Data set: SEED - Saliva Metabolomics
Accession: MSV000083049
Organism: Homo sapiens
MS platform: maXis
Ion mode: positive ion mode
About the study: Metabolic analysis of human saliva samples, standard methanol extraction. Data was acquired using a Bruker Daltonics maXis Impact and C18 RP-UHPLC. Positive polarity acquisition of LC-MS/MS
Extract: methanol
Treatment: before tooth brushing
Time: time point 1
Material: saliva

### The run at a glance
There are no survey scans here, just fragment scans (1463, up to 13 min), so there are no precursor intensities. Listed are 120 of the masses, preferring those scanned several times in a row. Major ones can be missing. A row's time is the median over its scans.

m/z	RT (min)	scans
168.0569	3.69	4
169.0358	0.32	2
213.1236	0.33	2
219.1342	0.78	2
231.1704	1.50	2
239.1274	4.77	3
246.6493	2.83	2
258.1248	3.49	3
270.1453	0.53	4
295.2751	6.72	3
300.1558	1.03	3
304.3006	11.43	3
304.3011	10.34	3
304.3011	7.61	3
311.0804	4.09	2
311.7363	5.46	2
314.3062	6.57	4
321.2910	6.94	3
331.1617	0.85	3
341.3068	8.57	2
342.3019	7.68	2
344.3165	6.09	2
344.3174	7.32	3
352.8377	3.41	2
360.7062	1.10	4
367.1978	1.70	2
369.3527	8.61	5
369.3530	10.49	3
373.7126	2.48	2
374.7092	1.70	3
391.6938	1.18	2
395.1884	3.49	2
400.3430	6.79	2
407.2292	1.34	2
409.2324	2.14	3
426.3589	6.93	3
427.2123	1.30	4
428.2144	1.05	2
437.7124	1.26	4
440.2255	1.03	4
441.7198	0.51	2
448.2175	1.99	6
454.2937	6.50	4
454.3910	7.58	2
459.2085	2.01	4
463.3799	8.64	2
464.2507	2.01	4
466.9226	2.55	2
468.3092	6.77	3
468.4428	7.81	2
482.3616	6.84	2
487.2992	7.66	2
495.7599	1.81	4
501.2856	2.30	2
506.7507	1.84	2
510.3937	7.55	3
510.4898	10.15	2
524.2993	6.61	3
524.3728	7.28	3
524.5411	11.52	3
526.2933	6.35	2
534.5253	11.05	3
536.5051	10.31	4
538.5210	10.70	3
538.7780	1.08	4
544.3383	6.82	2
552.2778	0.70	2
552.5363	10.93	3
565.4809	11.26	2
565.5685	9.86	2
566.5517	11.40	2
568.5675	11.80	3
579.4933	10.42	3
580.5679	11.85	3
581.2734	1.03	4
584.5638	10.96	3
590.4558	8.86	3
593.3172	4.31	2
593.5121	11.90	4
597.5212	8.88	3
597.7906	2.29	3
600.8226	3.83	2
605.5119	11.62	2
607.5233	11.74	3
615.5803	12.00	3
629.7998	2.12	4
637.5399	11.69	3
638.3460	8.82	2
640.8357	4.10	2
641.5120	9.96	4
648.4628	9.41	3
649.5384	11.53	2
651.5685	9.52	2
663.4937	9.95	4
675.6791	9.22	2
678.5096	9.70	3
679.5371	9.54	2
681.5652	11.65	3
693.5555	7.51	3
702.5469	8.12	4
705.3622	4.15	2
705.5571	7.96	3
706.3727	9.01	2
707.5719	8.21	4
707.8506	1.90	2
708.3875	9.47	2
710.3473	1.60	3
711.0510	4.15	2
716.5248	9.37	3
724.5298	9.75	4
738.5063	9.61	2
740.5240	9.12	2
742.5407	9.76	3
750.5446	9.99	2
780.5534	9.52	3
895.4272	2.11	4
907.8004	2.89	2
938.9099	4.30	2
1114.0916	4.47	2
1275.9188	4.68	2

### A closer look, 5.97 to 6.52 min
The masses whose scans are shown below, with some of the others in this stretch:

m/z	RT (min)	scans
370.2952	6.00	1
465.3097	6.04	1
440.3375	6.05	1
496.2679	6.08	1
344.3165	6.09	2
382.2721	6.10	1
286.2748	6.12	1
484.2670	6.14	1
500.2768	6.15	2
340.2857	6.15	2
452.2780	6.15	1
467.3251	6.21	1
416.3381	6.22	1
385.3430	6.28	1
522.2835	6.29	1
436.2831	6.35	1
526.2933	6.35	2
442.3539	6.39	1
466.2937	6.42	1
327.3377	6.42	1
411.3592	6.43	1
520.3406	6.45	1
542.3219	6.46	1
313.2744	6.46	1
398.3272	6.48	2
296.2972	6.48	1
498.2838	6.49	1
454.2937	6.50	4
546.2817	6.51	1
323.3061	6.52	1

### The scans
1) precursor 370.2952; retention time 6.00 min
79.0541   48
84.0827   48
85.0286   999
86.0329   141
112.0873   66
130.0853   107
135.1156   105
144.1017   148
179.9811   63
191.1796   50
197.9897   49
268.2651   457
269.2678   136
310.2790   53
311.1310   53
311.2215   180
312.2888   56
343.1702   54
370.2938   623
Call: acylcarnitine; CAR 14:1; C21H39NO4; [M+H]+.
Peaks: 370.2938 precursor; 311.2215 C18H31O4+ (loss of C3H9N); 268.2651 C17H34NO+ (loss of C4H6O3); 191.1796 C14H23+ (loss of C7H17NO4); 144.1017 C7H14NO2+; 85.0286 C4H5O2+; 79.0541 C6H7+

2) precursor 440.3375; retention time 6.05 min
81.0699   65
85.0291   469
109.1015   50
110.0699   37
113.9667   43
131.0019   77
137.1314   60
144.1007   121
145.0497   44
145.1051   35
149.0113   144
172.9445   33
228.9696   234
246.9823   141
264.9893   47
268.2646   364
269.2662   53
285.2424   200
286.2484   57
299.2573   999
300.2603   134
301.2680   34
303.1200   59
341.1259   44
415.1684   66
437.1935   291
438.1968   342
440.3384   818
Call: Best ion formula, uncertain: C25H46NO5+.

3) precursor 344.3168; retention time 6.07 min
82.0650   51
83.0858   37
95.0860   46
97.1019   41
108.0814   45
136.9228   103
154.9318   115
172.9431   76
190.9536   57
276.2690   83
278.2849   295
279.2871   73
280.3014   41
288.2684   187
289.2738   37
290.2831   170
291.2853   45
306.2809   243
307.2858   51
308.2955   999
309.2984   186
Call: Ion C20H42NO3+, likely [M+H]+ of C20H41NO3; structure open. (p = 0.95).
Peaks: 308.2955 C20H38NO+ (loss of 2 H2O); 280.3014 C19H38N+ (loss of CH2O2 + H2O); 278.2849 C19H36N+; 276.2690 C19H34N+; 108.0814 C7H10N+; 97.1019 C7H13+; 95.0860 C7H11+; 82.0650 C5H8N+

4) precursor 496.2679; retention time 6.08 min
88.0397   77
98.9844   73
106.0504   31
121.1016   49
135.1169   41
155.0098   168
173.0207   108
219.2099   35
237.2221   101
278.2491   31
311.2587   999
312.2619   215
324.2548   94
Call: Composition C22H43NO9P+; not identified further. (p = 0.99). Likely class: Glycerophospholipids.
Peaks: 324.2548 C19H34NO3+ (loss of C3H9O6P); 311.2587 C19H35O3+ (loss of C3H8NO6P); 237.2221 C16H29O+; 173.0207 C3H10O6P+; 155.0098 C3H8O5P+; 135.1169 C10H15+; 121.1016 C9H13+; 98.9844 H4O4P+; 88.0397 C3H6NO2+

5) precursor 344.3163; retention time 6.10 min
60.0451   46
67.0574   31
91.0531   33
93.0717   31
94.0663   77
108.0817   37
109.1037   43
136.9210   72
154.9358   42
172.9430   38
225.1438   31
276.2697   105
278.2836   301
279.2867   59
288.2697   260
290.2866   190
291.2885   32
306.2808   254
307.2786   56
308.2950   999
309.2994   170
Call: Ion C20H42NO3+, likely [M+H]+ of C20H41NO3; structure open.

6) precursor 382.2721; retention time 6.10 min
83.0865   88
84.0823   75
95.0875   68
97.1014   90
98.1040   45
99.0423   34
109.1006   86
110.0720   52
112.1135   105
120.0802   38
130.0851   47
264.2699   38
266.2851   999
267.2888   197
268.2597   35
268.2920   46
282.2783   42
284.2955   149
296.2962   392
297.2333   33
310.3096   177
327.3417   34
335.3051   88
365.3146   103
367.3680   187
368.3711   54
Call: Comes out with scan 3, and together they fit one molecule, C20H41NO3, as [M+H]+ there and [M+K]+ here. Going by this scan only: Composition C18H41NO5P+; not identified further. Some main peaks are unassigned, so the spectrum may be mixed.

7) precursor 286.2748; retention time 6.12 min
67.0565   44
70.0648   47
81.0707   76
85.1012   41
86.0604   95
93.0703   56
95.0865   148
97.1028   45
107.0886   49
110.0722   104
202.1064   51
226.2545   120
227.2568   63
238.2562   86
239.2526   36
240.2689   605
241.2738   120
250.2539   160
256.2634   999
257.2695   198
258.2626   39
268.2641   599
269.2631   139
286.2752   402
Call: Ion C17H36NO2+, likely [M+H]+ of C17H35NO2; structure open. (p = 0.84).
Peaks: 286.2752 precursor; 268.2641 C17H34NO+ (loss of H2O); 256.2634 C16H34NO+ (loss of CH2O); 250.2539 C17H32N+ (loss of 2 H2O); 240.2689 C16H34N+ (loss of CH2O2); 226.2545 C15H32N+ (loss of C2H4O2); 95.0865 C7H11+; 93.0703 C7H9+; 86.0604 C4H8NO+; 85.1012 C6H13+; 81.0707 C6H9+; 70.0648 C4H8N+
Chance of each structure for C17H35NO2 [M+H]+: 3-dehydro-15-methylhexadecasphinganine, CC(C)CCCCCCCCCCCC(=O)C(N)CO, p=0.15; 2-amino-1-hydroxyheptadecan-3-one, CCCCCCCCCCCCCCC(=O)C(N)CO, p=0.07; none of these, p=0.78

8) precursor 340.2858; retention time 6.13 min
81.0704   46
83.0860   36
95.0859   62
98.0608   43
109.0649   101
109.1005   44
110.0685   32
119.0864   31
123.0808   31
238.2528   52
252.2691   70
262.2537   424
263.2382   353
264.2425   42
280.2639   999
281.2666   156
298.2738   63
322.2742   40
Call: Composition C20H38NO3+; not identified further. (p = 1.00).
Peaks: 298.2738 C18H36NO2+ (loss of C2H2O); 280.2639 C18H34NO+ (loss of C2H4O2); 263.2382 C18H31O+ (loss of C2H7NO2); 262.2537 C18H32N+ (loss of C2H6O3); 252.2691 C17H34N+ (loss of C3H4O3); 238.2528 C16H32N+ (loss of C4H6O3); 109.1005 C8H13+; 109.0649 C7H9O+; 98.0608 C5H8NO+; 95.0859 C7H11+; 81.0704 C6H9+
Chance of each structure for C20H37NO3 [M+H]+: N-[(E,2S)-1-hydroxy-3-oxooctadec-4-en-2-yl]acetamide, CCCCCCCCCCCCCC=CC(=O)C(CO)NC(C)=O, p=0.39; N-(4-oxo-6-tridecyloxan-3-yl)acetamide, CCCCCCCCCCCCCC1CC(=O)C(NC(C)=O)CO1, p=0.05; CCCCCCCCCCCCCC=CC(=O)C(N)COC(C)=O (in silico), p=0.03; none of these, p=0.53

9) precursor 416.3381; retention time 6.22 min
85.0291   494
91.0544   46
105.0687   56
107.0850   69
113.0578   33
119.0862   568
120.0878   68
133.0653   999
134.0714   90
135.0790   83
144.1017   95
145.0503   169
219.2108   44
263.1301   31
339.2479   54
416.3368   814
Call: Level 3: CAR 16:0;O | C23H45NO5 | [M+H]+.
Peaks: 416.3368 precursor; 219.2108 C16H27+; 145.0503 C6H9O4+; 144.1017 C7H14NO2+; 133.0653 C9H9O+; 119.0862 C9H11+; 107.0850 C8H11+; 91.0544 C7H7+; 85.0291 C4H5O2+

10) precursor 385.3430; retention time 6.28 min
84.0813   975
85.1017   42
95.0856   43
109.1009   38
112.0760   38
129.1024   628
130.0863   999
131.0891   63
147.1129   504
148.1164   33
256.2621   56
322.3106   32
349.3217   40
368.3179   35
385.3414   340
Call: Putatively Lys-C16:0 (C22H44N2O3, [M+H]+): CCCCCCCCCCCCCCCC(=O)NC(CCCCN)C(=O)O Ambiguous: CCCCCCCCCCCCCCCC(=O)NCCCCC(N)C(=O)O fits too. Class: Organic acids and derivatives / Carboxylic acids and derivatives.
Peaks: 385.3414 precursor; 368.3179 C22H42NO3+ (loss of NH3); 349.3217 C22H41N2O+ (loss of 2 H2O); 322.3106 C21H40NO+ (loss of CH5NO2); 147.1129 C6H15N2O2+; 130.0863 C6H12NO2+; 129.1024 C6H13N2O+; 112.0760 C6H10NO+; 109.1009 C8H13+; 95.0856 C7H11+; 85.1017 C6H13+; 84.0813 C5H10N+

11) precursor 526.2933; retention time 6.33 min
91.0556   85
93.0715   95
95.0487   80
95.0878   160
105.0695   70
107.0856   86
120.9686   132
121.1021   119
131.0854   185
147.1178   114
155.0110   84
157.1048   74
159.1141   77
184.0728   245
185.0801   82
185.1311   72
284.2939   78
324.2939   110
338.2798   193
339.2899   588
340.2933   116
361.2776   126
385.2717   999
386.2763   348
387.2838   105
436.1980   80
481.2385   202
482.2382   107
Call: Best ion formula, uncertain: C27H45NO7P+. (p = 0.80). Likely class: Glycerophospholipids.
Peaks: 481.2385 C25H38O7P+ (loss of C2H7N); 361.2776 C26H35N+•; 339.2899 C21H39O3+ (loss of C6H6NO4P); 184.0728 C5H15NO4P+; 155.0110 C3H8O5P+; 147.1178 C11H15+; 131.0854 C10H11+; 121.1021 C9H13+; 120.9686 C2H2O4P+; 107.0856 C8H11+; 105.0695 C8H9+; 95.0487 C6H7O+

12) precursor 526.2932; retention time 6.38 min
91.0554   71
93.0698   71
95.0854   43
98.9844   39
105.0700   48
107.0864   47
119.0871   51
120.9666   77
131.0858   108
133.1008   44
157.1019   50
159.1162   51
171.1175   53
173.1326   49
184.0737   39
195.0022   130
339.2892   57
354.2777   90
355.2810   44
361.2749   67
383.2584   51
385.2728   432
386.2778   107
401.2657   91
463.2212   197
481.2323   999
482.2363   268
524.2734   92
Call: Level 3: LPE 22:6 | C27H44NO7P | [M+H]+.
Peaks: 361.2749 C23H37O3+ (loss of C4H8NO4P); 339.2892 C21H39O3+ (loss of C6H6NO4P); 173.1326 C13H17+; 171.1175 C13H15+; 157.1019 C12H13+; 133.1008 C10H13+; 131.0858 C10H11+; 107.0864 C8H11+; 105.0700 C8H9+; 95.0854 C7H11+; 93.0698 C7H9+; 91.0554 C7H7+

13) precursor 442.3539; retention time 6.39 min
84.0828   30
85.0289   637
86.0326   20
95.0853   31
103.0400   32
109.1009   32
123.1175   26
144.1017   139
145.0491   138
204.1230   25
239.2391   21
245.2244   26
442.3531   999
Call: Lipid: CAR 18:1;O (C25H47NO5, [M+H]+). The places of the oxygens and of any double bond are not determined.
Peaks: 442.3531 precursor; 145.0491 C6H9O4+; 144.1017 C7H14NO2+; 123.1175 C9H15+; 109.1009 C8H13+; 103.0400 C4H7O3+; 95.0853 C7H11+; 85.0289 C4H5O2+

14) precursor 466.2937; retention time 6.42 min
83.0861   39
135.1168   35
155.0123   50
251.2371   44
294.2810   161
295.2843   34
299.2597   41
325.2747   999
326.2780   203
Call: [M+H]+ of LPE 17:1, C22H44NO7P (rule-based lipid annotation).
Peaks: 325.2747 C20H37O3+ (loss of C2H8NO4P); 299.2597 C18H35O3+ (loss of C4H10NO4P); 294.2810 C19H36NO+ (loss of C3H9O6P); 251.2371 C17H31O+

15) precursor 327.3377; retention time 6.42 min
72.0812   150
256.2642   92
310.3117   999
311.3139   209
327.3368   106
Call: Ion C20H43N2O+, likely [M+H]+ of C20H42N2O; structure open. (p = 0.98). Likely class: Fatty Acyls.
Peaks: 327.3368 precursor; 310.3117 C20H40NO+ (loss of NH3); 256.2642 C16H34NO+ (loss of C4H9N); 72.0812 C4H10N+

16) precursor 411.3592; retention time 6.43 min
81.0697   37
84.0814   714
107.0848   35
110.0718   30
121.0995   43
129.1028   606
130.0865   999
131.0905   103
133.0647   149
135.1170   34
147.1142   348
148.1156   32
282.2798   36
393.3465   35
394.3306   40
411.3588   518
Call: Likely the lipid FA 18:1 amide of lysine (C24H46N2O3, [M+H]+). (p = 0.76).
Peaks: 411.3588 precursor; 147.1142 C6H15N2O2+; 133.0647 C9H9O+; 130.0865 C6H12NO2+; 129.1028 C6H13N2O+; 84.0814 C5H10N+

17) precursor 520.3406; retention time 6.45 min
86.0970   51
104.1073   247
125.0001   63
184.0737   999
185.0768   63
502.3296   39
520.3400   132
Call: lysophosphatidylcholine; LPC 18:2; C26H50NO7P; [M+H]+.
Peaks: 520.3400 precursor; 184.0737 C5H15NO4P+; 125.0001 C2H6O4P+; 104.1073 C5H14NO+; 86.0970 C5H12N+

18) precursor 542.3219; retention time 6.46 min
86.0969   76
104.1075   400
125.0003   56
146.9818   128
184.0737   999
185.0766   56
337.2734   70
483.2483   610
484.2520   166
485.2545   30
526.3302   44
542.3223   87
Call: Elutes with scan 17, and the two masses fit one molecule, C26H50NO7P, as [M+H]+ there and [M+Na]+ here. The ion is then C26H50NNaO7P+.
Peaks: 542.3223 precursor; 483.2483 C23H41NaO7P+ (loss of C3H9N); 146.9818 C2H5NaO4P+; 104.1075 C5H14NO+; 86.0969 C5H12N+

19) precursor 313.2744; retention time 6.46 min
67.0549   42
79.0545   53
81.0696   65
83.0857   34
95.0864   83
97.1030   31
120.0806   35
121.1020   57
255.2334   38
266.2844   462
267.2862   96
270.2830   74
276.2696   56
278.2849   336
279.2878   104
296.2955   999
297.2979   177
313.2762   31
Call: Best ion formula, uncertain: C19H37O3+. Possibly formed in the source. Some main peaks are unassigned, so the spectrum may be mixed.

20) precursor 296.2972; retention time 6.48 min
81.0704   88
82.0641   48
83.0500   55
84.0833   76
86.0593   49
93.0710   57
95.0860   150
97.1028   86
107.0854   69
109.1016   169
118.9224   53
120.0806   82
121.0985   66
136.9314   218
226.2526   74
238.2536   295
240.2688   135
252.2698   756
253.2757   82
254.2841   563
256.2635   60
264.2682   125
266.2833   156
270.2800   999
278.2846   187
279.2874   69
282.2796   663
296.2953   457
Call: By mass alone: 95.0860 C7H11+, 83.0500 C5H7O+, 81.0704 C6H9+.

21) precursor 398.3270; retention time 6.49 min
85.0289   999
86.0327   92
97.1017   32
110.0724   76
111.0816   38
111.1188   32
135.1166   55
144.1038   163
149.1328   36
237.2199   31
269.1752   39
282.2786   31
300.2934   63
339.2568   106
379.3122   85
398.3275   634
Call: Formula candidates: C23H44NO4+ 0.60. The first would be C23H43NO4 as [M+H]+. Under C23H44NO4+: fragment formulas: 135.1166 C10H15+, 85.0289 C4H5O2+. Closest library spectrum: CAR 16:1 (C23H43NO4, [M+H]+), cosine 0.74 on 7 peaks; too weak to name it.

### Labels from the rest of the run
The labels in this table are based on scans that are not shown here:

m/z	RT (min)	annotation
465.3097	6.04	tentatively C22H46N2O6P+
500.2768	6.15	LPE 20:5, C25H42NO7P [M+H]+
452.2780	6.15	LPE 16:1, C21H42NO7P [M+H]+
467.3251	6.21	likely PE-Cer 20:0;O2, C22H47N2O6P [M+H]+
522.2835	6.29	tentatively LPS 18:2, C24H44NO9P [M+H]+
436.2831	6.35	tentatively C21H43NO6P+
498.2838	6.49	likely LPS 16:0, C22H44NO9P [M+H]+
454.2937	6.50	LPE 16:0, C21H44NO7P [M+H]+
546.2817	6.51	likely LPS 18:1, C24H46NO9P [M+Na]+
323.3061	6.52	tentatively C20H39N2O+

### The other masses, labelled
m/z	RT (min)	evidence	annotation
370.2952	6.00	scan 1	CAR 14:1, C21H39NO4 [M+H]+
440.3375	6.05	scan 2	tentatively C25H46NO5+
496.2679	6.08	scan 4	C22H43NO9P+
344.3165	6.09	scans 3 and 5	probably C20H41NO3 [M+H]+
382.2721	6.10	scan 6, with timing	probably C18H41NO5P+ (the spectrum may be mixed), though it may just be [M+K]+ of the molecule that gives 344.3165 (C20H41NO3)
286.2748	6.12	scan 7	probably C17H35NO2 [M+H]+
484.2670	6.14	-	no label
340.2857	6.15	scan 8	C20H38NO3+
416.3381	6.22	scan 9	CAR 16:0;O, C23H45NO5 [M+H]+
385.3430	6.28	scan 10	putatively Lys-C16:0 or an isomer, C22H44N2O3 [M+H]+
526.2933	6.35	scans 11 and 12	LPE 22:6, C27H44NO7P [M+H]+
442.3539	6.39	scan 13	CAR 18:1;O, C25H47NO5 [M+H]+
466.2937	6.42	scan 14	LPE 17:1, C22H44NO7P [M+H]+
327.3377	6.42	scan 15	probably C20H42N2O [M+H]+
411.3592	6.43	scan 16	likely FA 18:1 amide of lysine, C24H46N2O3 [M+H]+
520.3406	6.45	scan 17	LPC 18:2, C26H50NO7P [M+H]+
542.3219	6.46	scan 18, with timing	probably [M+Na]+ of the molecule that gives 520.3406 (LPC 18:2)
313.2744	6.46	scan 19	tentatively C19H37O3+ (the spectrum may be mixed)
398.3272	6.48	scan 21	no label
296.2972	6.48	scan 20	no label

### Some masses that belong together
- At 6.45 min, 2 masses probably come from one molecule, LPC 18:2 (C26H50NO7P): 520.3406 [M+H]+ and 542.3219 [M+Na]+.